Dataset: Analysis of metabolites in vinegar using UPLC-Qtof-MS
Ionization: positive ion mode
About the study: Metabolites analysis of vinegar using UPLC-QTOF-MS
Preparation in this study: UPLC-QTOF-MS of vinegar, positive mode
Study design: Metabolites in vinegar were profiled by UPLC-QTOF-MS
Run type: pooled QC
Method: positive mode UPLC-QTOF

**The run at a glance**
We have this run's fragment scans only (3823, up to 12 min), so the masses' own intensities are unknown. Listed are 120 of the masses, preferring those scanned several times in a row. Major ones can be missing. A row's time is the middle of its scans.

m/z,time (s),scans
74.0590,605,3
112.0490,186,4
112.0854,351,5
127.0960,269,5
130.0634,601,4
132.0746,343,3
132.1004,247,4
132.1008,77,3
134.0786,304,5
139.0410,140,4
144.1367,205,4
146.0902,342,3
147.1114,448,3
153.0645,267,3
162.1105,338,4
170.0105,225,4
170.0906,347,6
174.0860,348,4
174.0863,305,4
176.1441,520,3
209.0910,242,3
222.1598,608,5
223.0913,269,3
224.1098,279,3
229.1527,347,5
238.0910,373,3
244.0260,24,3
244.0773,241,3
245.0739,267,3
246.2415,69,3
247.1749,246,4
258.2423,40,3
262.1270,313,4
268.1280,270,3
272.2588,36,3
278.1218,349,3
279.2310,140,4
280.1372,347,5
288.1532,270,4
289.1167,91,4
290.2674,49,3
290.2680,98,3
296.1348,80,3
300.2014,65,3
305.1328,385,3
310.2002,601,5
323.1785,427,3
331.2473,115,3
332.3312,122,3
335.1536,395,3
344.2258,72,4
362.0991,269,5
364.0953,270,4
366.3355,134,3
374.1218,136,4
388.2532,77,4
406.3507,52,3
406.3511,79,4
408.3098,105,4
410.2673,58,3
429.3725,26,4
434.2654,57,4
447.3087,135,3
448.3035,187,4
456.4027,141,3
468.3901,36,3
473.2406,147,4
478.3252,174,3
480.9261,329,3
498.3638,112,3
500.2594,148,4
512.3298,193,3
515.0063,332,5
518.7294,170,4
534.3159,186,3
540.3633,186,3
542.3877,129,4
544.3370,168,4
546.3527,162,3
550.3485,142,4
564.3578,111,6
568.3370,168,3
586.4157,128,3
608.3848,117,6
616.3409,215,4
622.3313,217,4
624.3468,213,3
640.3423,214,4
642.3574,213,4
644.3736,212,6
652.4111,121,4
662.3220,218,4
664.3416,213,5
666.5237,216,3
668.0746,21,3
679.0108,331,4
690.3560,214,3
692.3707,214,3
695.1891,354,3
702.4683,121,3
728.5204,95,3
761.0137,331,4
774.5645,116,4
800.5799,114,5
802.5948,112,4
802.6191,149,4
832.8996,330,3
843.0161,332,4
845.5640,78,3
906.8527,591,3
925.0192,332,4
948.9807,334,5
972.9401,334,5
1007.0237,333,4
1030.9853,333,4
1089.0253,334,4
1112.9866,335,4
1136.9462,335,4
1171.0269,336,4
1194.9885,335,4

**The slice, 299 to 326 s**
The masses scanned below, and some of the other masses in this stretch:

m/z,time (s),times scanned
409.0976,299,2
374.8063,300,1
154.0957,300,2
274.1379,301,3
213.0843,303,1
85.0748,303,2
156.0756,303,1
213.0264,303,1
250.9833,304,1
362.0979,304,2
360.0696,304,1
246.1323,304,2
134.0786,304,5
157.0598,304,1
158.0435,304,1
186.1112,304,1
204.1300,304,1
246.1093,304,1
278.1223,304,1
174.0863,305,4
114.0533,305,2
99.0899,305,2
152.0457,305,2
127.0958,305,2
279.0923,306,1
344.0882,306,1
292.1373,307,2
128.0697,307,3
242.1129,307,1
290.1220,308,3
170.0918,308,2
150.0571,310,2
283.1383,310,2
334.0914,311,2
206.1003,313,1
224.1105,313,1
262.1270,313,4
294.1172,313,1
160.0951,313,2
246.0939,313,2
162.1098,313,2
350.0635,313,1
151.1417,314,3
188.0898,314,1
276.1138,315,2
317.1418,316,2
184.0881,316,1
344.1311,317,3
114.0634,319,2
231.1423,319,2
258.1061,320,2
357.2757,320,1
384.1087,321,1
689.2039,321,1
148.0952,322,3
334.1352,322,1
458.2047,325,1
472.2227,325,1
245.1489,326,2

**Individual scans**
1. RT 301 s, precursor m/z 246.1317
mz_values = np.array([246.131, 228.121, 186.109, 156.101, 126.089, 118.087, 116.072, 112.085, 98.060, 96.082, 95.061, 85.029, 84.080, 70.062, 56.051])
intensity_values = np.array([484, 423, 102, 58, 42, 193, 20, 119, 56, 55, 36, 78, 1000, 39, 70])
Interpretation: Ion formula C11H20NO5+; adduct and structure open.
Peaks: 246.131 = C11H20NO5+ precursor; 228.121 = C11H18NO4+ loss of H2O; 186.109 = C9H16NO3+ loss of C2H4O2; 156.101 = C8H14NO2+ loss of C3H6O3; 126.089 = C7H12NO+; 118.087 = C5H12NO2+; 98.060 = C5H8NO+; 85.029 = C4H5O2+; 84.080 = C5H10N+; 56.051 = C3H6N+

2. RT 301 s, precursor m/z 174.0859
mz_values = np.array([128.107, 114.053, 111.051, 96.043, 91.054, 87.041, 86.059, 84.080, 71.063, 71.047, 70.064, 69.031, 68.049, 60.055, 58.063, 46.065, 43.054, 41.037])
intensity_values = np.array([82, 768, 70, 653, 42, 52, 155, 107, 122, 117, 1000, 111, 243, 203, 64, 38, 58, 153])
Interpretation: C6H12N3O3+; most likely C6H11N3O3 as [M+H]+. No structure assigned. Likely class: Carboxylic acids and derivatives.
Candidates for C6H11N3O3 [M+H]+, with the chance of each: 2-oxoarginine, N=C(N)NCCCC(=O)C(=O)O (47%); 5-(hydrazinylmethylideneamino)-2-oxopentanoic acid, NN=CNCCCC(=O)C(=O)O (4%); other (49%)
Peaks: 114.053 = C5H8NO2+ loss of CH4N2O; 96.043 = C5H6NO+ loss of CH6N2O2; 86.059 = C4H8NO+ loss of C2H4N2O2; 84.080 = C5H10N+ loss of CH2N2O3; 70.064 = C4H8N+; 68.049 = C4H6N+; 58.063 = C3H8N+; 43.054 = C3H7+; 41.037 = C3H5+

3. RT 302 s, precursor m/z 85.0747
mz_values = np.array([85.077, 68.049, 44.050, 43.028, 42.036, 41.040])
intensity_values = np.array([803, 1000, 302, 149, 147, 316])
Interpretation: Ion formula C4H9N2+; adduct and structure open. May be an in-source fragment.
Peaks: 85.077 = C4H9N2+ precursor; 68.049 = C4H6N+ loss of NH3; 44.050 = C2H6N+ loss of C2H3N; 41.040 = C3H5+ loss of CH4N2

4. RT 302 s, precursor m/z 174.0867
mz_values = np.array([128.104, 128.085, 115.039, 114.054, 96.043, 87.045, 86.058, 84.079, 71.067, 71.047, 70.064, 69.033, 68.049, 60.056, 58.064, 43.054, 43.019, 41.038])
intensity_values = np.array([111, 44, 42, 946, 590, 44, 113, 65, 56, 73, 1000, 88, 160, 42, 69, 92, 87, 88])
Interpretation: C6H12N3O3+; most likely C6H11N3O3 as [M+H]+. No structure assigned.
Candidates for C6H11N3O3 [M+H]+, with the chance of each: 2-oxoarginine, N=C(N)NCCCC(=O)C(=O)O (47%); 5-(hydrazinylmethylideneamino)-2-oxopentanoic acid, NN=CNCCCC(=O)C(=O)O (4%); other (49%)
Peaks: 115.039 = C5H7O3+ loss of CH5N3; 114.054 = C5H8NO2+ loss of CH4N2O; 96.043 = C5H6NO+ loss of CH6N2O2; 87.045 = C4H7O2+ loss of C2H5N3O; 86.058 = C4H8NO+ loss of C2H4N2O2; 84.079 = C5H10N+ loss of CH2N2O3; 70.064 = C4H8N+; 69.033 = C4H5O+; 68.049 = C4H6N+; 58.064 = C3H8N+; 43.054 = C3H7+; 43.019 = C2H3O+; 41.038 = C3H5+

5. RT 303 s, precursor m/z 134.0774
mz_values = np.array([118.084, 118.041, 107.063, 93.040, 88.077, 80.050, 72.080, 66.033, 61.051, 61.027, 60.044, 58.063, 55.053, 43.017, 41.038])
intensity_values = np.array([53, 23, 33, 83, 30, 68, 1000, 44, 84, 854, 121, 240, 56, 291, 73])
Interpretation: Fragments with one fitting formula: 118.084 C5H12NO2+.

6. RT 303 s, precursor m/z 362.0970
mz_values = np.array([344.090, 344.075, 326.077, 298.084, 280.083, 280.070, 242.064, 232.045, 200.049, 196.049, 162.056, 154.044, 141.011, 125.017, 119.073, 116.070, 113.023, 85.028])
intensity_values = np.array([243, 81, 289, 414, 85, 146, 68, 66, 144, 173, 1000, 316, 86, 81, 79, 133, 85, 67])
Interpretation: Precursor loses 2 H2O to 326.077, CH2O2 + H2O to 298.084. Fragments with one fitting formula: 116.070 C5H10NO2+. Candidate ion formulas, none certain: C13H20N3O7S+, score 0.11.

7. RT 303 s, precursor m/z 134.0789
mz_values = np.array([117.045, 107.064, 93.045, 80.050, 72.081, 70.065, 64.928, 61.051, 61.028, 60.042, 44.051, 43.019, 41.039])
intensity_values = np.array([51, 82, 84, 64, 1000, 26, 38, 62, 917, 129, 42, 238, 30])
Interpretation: Fragments with one fitting formula: 61.028 C2H5O2+, 60.042 C2H6NO+. Candidate ion formulas, none certain: C5H12NO3+, score 0.39.

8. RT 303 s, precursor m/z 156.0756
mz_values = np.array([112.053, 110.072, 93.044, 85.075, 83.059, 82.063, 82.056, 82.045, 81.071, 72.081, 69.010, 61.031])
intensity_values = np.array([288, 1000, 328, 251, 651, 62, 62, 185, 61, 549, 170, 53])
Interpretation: [M+H]+ of C6H9N3O2, probably histidine, NC(Cc1c[nH]cn1)C(=O)O. Likely class: Carboxylic acids and derivatives.
Candidates for C6H9N3O2 [M+H]+, with the chance of each: histidine, NC(Cc1c[nH]cn1)C(=O)O (87%); other (13%)
Peaks: 110.072 = C5H8N3+ histidine immonium; 93.044 = C5H5N2+ loss of CH5NO2; 85.075 = C4H9N2+ loss of C2HNO2; 83.059 = C4H7N2+ (piece *Cc1c[nH]cn1); 82.063 = C5H8N+ loss of CH2N2O2; 72.081 = C4H10N+ loss of C2N2O2

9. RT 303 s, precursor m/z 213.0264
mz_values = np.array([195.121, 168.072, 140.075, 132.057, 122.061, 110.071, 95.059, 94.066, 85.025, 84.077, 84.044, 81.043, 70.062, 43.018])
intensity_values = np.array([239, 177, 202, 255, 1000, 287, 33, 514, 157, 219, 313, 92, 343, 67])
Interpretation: Fragments with one fitting formula: 43.018 C2H3O+.

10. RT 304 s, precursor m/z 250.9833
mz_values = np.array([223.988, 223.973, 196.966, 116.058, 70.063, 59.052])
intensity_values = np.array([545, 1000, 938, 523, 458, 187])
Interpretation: Precursor loses HCN to 223.973.

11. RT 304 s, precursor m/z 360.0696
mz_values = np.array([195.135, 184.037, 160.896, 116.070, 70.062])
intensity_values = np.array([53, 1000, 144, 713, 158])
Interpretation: Precursor loses C6H8O6 to 184.037. Fragments with one fitting formula: 116.070 C5H10NO2+. Candidate ion formulas, none certain: C12H19NNaO8S+, score 0.24.

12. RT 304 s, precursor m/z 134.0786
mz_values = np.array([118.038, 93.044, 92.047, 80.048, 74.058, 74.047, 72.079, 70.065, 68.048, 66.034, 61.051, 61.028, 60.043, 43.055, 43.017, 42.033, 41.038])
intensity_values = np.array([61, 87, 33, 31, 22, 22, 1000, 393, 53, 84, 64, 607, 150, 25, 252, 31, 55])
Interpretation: Precursor loses C3H9NO2 to 43.017. Fragments with one fitting formula: 72.079 C4H10N+, 61.028 C2H5O2+, 60.043 C2H6NO+, 43.017 C2H3O+, 41.038 C3H5+.

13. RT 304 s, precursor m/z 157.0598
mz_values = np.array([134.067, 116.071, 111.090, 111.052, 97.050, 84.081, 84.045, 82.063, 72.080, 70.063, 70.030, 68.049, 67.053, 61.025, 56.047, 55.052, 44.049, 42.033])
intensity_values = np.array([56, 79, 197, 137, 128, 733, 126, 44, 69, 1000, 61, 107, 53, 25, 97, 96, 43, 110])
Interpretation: C6H9N2O3+; most likely C6H8N2O3 as [M+H]+. No structure assigned.
Peaks: 84.045 = C4H6NO+ loss of C2H3NO2; 82.063 = C5H8N+ loss of CHNO3; 70.063 = C4H8N+ loss of C2HNO3; 70.030 = C3H4NO+ loss of C3H5NO2; 68.049 = C4H6N+ loss of C2H3NO3; 67.053 = C5H7+ loss of CH2N2O3; 56.047 = C3H6N+; 55.052 = C4H7+; 44.049 = C2H6N+; 42.033 = C2H4N+

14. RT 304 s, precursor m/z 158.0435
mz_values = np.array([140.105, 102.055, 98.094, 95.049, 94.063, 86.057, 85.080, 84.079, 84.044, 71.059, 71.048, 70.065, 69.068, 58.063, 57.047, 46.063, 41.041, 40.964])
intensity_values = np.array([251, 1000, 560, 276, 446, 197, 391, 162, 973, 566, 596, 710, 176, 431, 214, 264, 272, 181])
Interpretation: Best ion formula, uncertain: C6H8NO4+.

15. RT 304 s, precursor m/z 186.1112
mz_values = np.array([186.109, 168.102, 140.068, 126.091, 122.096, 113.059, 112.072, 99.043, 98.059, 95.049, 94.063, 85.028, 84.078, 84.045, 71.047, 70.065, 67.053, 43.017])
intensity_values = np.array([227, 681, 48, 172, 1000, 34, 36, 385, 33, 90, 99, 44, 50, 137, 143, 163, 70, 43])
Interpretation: Ion formula C9H16NO3+; adduct and structure open.
Peaks: 186.109 = C9H16NO3+ precursor; 168.102 = C9H14NO2+ loss of H2O; 140.068 = C7H10NO2+ loss of C2H6O; 126.091 = C7H12NO+ loss of C2H4O2; 122.096 = C8H12N+ loss of CH2O2 + H2O; 99.043 = C5H7O2+ loss of C4H9NO; 95.049 = C6H7O+ loss of C3H9NO2; 94.063 = C6H8N+ loss of C3H8O3; 85.028 = C4H5O2+; 84.045 = C4H6NO+; 71.047 = C4H7O+; 70.065 = C4H8N+; 67.053 = C5H7+; 43.017 = C2H3O+

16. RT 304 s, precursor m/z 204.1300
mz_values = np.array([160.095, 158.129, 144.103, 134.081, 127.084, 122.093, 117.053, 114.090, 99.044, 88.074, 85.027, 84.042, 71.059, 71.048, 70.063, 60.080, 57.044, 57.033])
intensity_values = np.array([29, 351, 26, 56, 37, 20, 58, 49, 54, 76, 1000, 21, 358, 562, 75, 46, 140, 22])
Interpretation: Fragments with one fitting formula: 88.074 C4H10NO+, 70.063 C4H8N+.

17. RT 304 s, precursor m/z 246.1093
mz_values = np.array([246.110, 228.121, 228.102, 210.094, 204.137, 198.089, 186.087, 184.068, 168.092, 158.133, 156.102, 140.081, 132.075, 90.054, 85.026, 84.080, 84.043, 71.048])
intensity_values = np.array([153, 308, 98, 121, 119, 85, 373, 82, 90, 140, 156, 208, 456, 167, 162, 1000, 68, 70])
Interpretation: Precursor loses C2H4O2 to 186.087. Fragments with one fitting formula: 90.054 C3H8NO2+, 84.080 C5H10N+. Commonly read as 84.080 (lysine or pipecolate immonium), though other structures fit.

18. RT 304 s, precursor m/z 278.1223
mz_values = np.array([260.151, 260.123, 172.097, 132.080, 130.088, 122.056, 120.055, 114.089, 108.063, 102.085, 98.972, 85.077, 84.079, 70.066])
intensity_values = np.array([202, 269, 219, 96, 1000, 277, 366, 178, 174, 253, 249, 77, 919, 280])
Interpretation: Fragments with one fitting formula: 108.063 C3H10NO3+, 84.079 C5H10N+, 70.066 C4H8N+. Commonly read as 84.079 (lysine or pipecolate immonium), 70.066 (proline immonium), though other structures fit.

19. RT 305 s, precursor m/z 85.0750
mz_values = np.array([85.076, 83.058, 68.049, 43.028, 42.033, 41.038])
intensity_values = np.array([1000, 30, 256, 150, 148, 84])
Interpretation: Ion formula C4H9N2+; adduct and structure open. May be an in-source fragment.
Peaks: 85.076 = C4H9N2+ precursor; 68.049 = C4H6N+ loss of NH3; 42.033 = C2H4N+ loss of C2H5N; 41.038 = C3H5+ loss of CH4N2

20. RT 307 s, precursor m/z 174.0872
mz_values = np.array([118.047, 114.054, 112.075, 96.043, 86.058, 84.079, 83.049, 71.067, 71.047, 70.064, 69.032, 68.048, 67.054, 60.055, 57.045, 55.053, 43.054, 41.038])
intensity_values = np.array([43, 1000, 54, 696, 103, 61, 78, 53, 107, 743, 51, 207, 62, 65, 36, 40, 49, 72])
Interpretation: Elutes with scan 13, and together they fit one molecule, C6H8N2O3, as [M+H]+ there and [M+NH4]+ here. The ion is then C6H12N3O3+.
Candidates for C6H11N3O3 [M+H]+, with the chance of each: 2-oxoarginine, N=C(N)NCCCC(=O)C(=O)O (47%); 5-(hydrazinylmethylideneamino)-2-oxopentanoic acid, NN=CNCCCC(=O)C(=O)O (4%); other (49%)
Peaks: 114.054 = C5H8NO2+ loss of CH4N2O; 96.043 = C5H6NO+ loss of CH6N2O2; 86.058 = C4H8NO+ loss of C2H4N2O2; 84.079 = C5H10N+ loss of CH2N2O3; 83.049 = C5H7O+ loss of CH5N3O2; 70.064 = C4H8N+; 69.032 = C4H5O+; 68.048 = C4H6N+; 67.054 = C5H7+; 55.053 = C4H7+; 43.054 = C3H7+; 41.038 = C3H5+

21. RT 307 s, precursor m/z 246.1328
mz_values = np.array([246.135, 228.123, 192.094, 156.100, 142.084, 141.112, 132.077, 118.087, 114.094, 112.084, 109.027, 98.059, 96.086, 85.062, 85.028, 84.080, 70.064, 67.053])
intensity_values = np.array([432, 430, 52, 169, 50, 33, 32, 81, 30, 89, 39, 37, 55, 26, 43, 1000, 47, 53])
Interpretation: Ion formula C11H20NO5+; adduct and structure open.
Peaks: 246.135 = C11H20NO5+ precursor; 228.123 = C11H18NO4+ loss of H2O; 156.100 = C8H14NO2+ loss of C3H6O3; 142.084 = C7H12NO2+; 118.087 = C5H12NO2+; 85.028 = C4H5O2+; 84.080 = C5H10N+; 70.064 = C4H8N+; 67.053 = C5H7+

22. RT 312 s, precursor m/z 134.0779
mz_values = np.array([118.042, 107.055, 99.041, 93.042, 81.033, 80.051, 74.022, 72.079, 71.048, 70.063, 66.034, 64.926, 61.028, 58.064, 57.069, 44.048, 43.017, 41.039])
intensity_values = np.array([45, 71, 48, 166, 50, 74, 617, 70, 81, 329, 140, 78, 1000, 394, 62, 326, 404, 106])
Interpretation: Precursor loses CH2O2 + H2O to 70.063. Fragments with one fitting formula: 74.022 C2H4NO2+, 72.079 C4H10N+, 70.063 C4H8N+. Commonly read as 70.063 (proline immonium), though other structures fit.

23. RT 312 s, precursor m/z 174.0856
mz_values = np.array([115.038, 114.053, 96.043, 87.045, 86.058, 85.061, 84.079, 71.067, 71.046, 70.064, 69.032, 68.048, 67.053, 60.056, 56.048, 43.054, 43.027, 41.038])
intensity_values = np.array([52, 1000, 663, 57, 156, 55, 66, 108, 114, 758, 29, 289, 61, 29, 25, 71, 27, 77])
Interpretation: Elutes with scan 13, and together they fit one molecule, C6H8N2O3, as [M+H]+ there and [M+NH4]+ here. The ion is then C6H12N3O3+.
Candidates for C6H11N3O3 [M+H]+, with the chance of each: 2-oxoarginine, N=C(N)NCCCC(=O)C(=O)O (47%); 5-(hydrazinylmethylideneamino)-2-oxopentanoic acid, NN=CNCCCC(=O)C(=O)O (4%); other (49%)
Peaks: 115.038 = C5H7O3+ loss of CH5N3; 114.053 = C5H8NO2+ loss of CH4N2O; 96.043 = C5H6NO+ loss of CH6N2O2; 87.045 = C4H7O2+ loss of C2H5N3O; 84.079 = C5H10N+ loss of CH2N2O3; 70.064 = C4H8N+; 68.048 = C4H6N+; 67.053 = C5H7+; 43.054 = C3H7+; 41.038 = C3H5+

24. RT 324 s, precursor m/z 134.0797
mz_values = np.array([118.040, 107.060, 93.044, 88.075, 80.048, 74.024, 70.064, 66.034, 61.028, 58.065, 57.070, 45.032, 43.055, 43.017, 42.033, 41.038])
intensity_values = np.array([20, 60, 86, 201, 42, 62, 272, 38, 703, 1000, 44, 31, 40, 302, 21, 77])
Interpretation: C5H12NO3+; most likely C5H11NO3 as [M+H]+. No structure assigned.
Peaks: 88.075 = C4H10NO+ loss of CH2O2; 80.048 = C5H6N+ loss of 3 H2O; 74.024 = C2H4NO2+ loss of C3H8O; 70.064 = C4H8N+ loss of CH2O2 + H2O; 61.028 = C2H5O2+ loss of C3H7NO; 58.065 = C3H8N+ loss of C2H4O3; 57.070 = C4H9+ loss of CH3NO3; 43.017 = C2H3O+ loss of C3H9NO2; 41.038 = C3H5+ loss of C2H7NO3

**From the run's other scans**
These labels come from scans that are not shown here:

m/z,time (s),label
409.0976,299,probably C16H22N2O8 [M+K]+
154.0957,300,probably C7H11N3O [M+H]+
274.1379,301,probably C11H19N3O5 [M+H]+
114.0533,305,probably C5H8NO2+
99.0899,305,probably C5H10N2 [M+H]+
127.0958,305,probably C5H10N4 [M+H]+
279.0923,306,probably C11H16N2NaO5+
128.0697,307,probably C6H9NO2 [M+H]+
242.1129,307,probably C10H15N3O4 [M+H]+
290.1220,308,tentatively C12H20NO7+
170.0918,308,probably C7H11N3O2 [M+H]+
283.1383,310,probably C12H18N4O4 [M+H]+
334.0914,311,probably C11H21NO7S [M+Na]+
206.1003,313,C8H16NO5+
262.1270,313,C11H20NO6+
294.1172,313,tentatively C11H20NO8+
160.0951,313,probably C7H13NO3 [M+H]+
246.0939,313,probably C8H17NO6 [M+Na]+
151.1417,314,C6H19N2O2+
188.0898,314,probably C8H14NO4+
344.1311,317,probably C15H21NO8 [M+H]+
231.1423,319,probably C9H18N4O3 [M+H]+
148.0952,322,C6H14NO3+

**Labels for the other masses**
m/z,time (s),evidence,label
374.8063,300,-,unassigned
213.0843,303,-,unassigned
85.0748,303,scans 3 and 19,C4H9N2+
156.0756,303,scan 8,"likely histidine, C6H9N3O2 [M+H]+"
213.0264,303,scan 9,unassigned
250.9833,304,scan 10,unassigned
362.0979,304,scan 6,unassigned
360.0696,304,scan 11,unassigned
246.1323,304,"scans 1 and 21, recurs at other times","C11H20NO5+ (perhaps background, or a peak's tail)"
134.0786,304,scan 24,probably C5H11NO3 [M+H]+
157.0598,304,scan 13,probably C6H8N2O3 [M+H]+
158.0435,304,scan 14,tentatively C6H8NO4+
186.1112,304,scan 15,C9H16NO3+
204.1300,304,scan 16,unassigned
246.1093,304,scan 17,unassigned
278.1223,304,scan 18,unassigned
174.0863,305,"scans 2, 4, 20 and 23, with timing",probably [M+NH4]+ of the molecule that gives 157.0598 (C6H8N2O3)
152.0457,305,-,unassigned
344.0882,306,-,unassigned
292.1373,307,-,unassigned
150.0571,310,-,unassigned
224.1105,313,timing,probably [M+H]+ of the molecule that gives 246.0939 (C8H17NO6)
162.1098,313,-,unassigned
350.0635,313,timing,probably [M+K]+ of the molecule that gives 334.0914 (C11H21NO7S)
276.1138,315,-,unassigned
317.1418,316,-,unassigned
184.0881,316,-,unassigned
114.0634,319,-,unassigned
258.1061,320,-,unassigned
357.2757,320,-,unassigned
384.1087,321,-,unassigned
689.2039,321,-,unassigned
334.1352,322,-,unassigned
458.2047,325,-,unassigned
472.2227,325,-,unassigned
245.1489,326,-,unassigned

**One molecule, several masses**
- At 304 s, 2 masses probably come from one molecule, C6H8N2O3: 157.0598 [M+H]+ and 174.0863 [M+NH4]+.
- At 311 s, 2 masses probably come from one molecule, C11H21NO7S: 334.0914 [M+Na]+ and 350.0635 [M+K]+.
- At 313 s, 2 masses probably come from one molecule, C8H17NO6: 246.0939 [M+Na]+ and 224.1105 [M+H]+.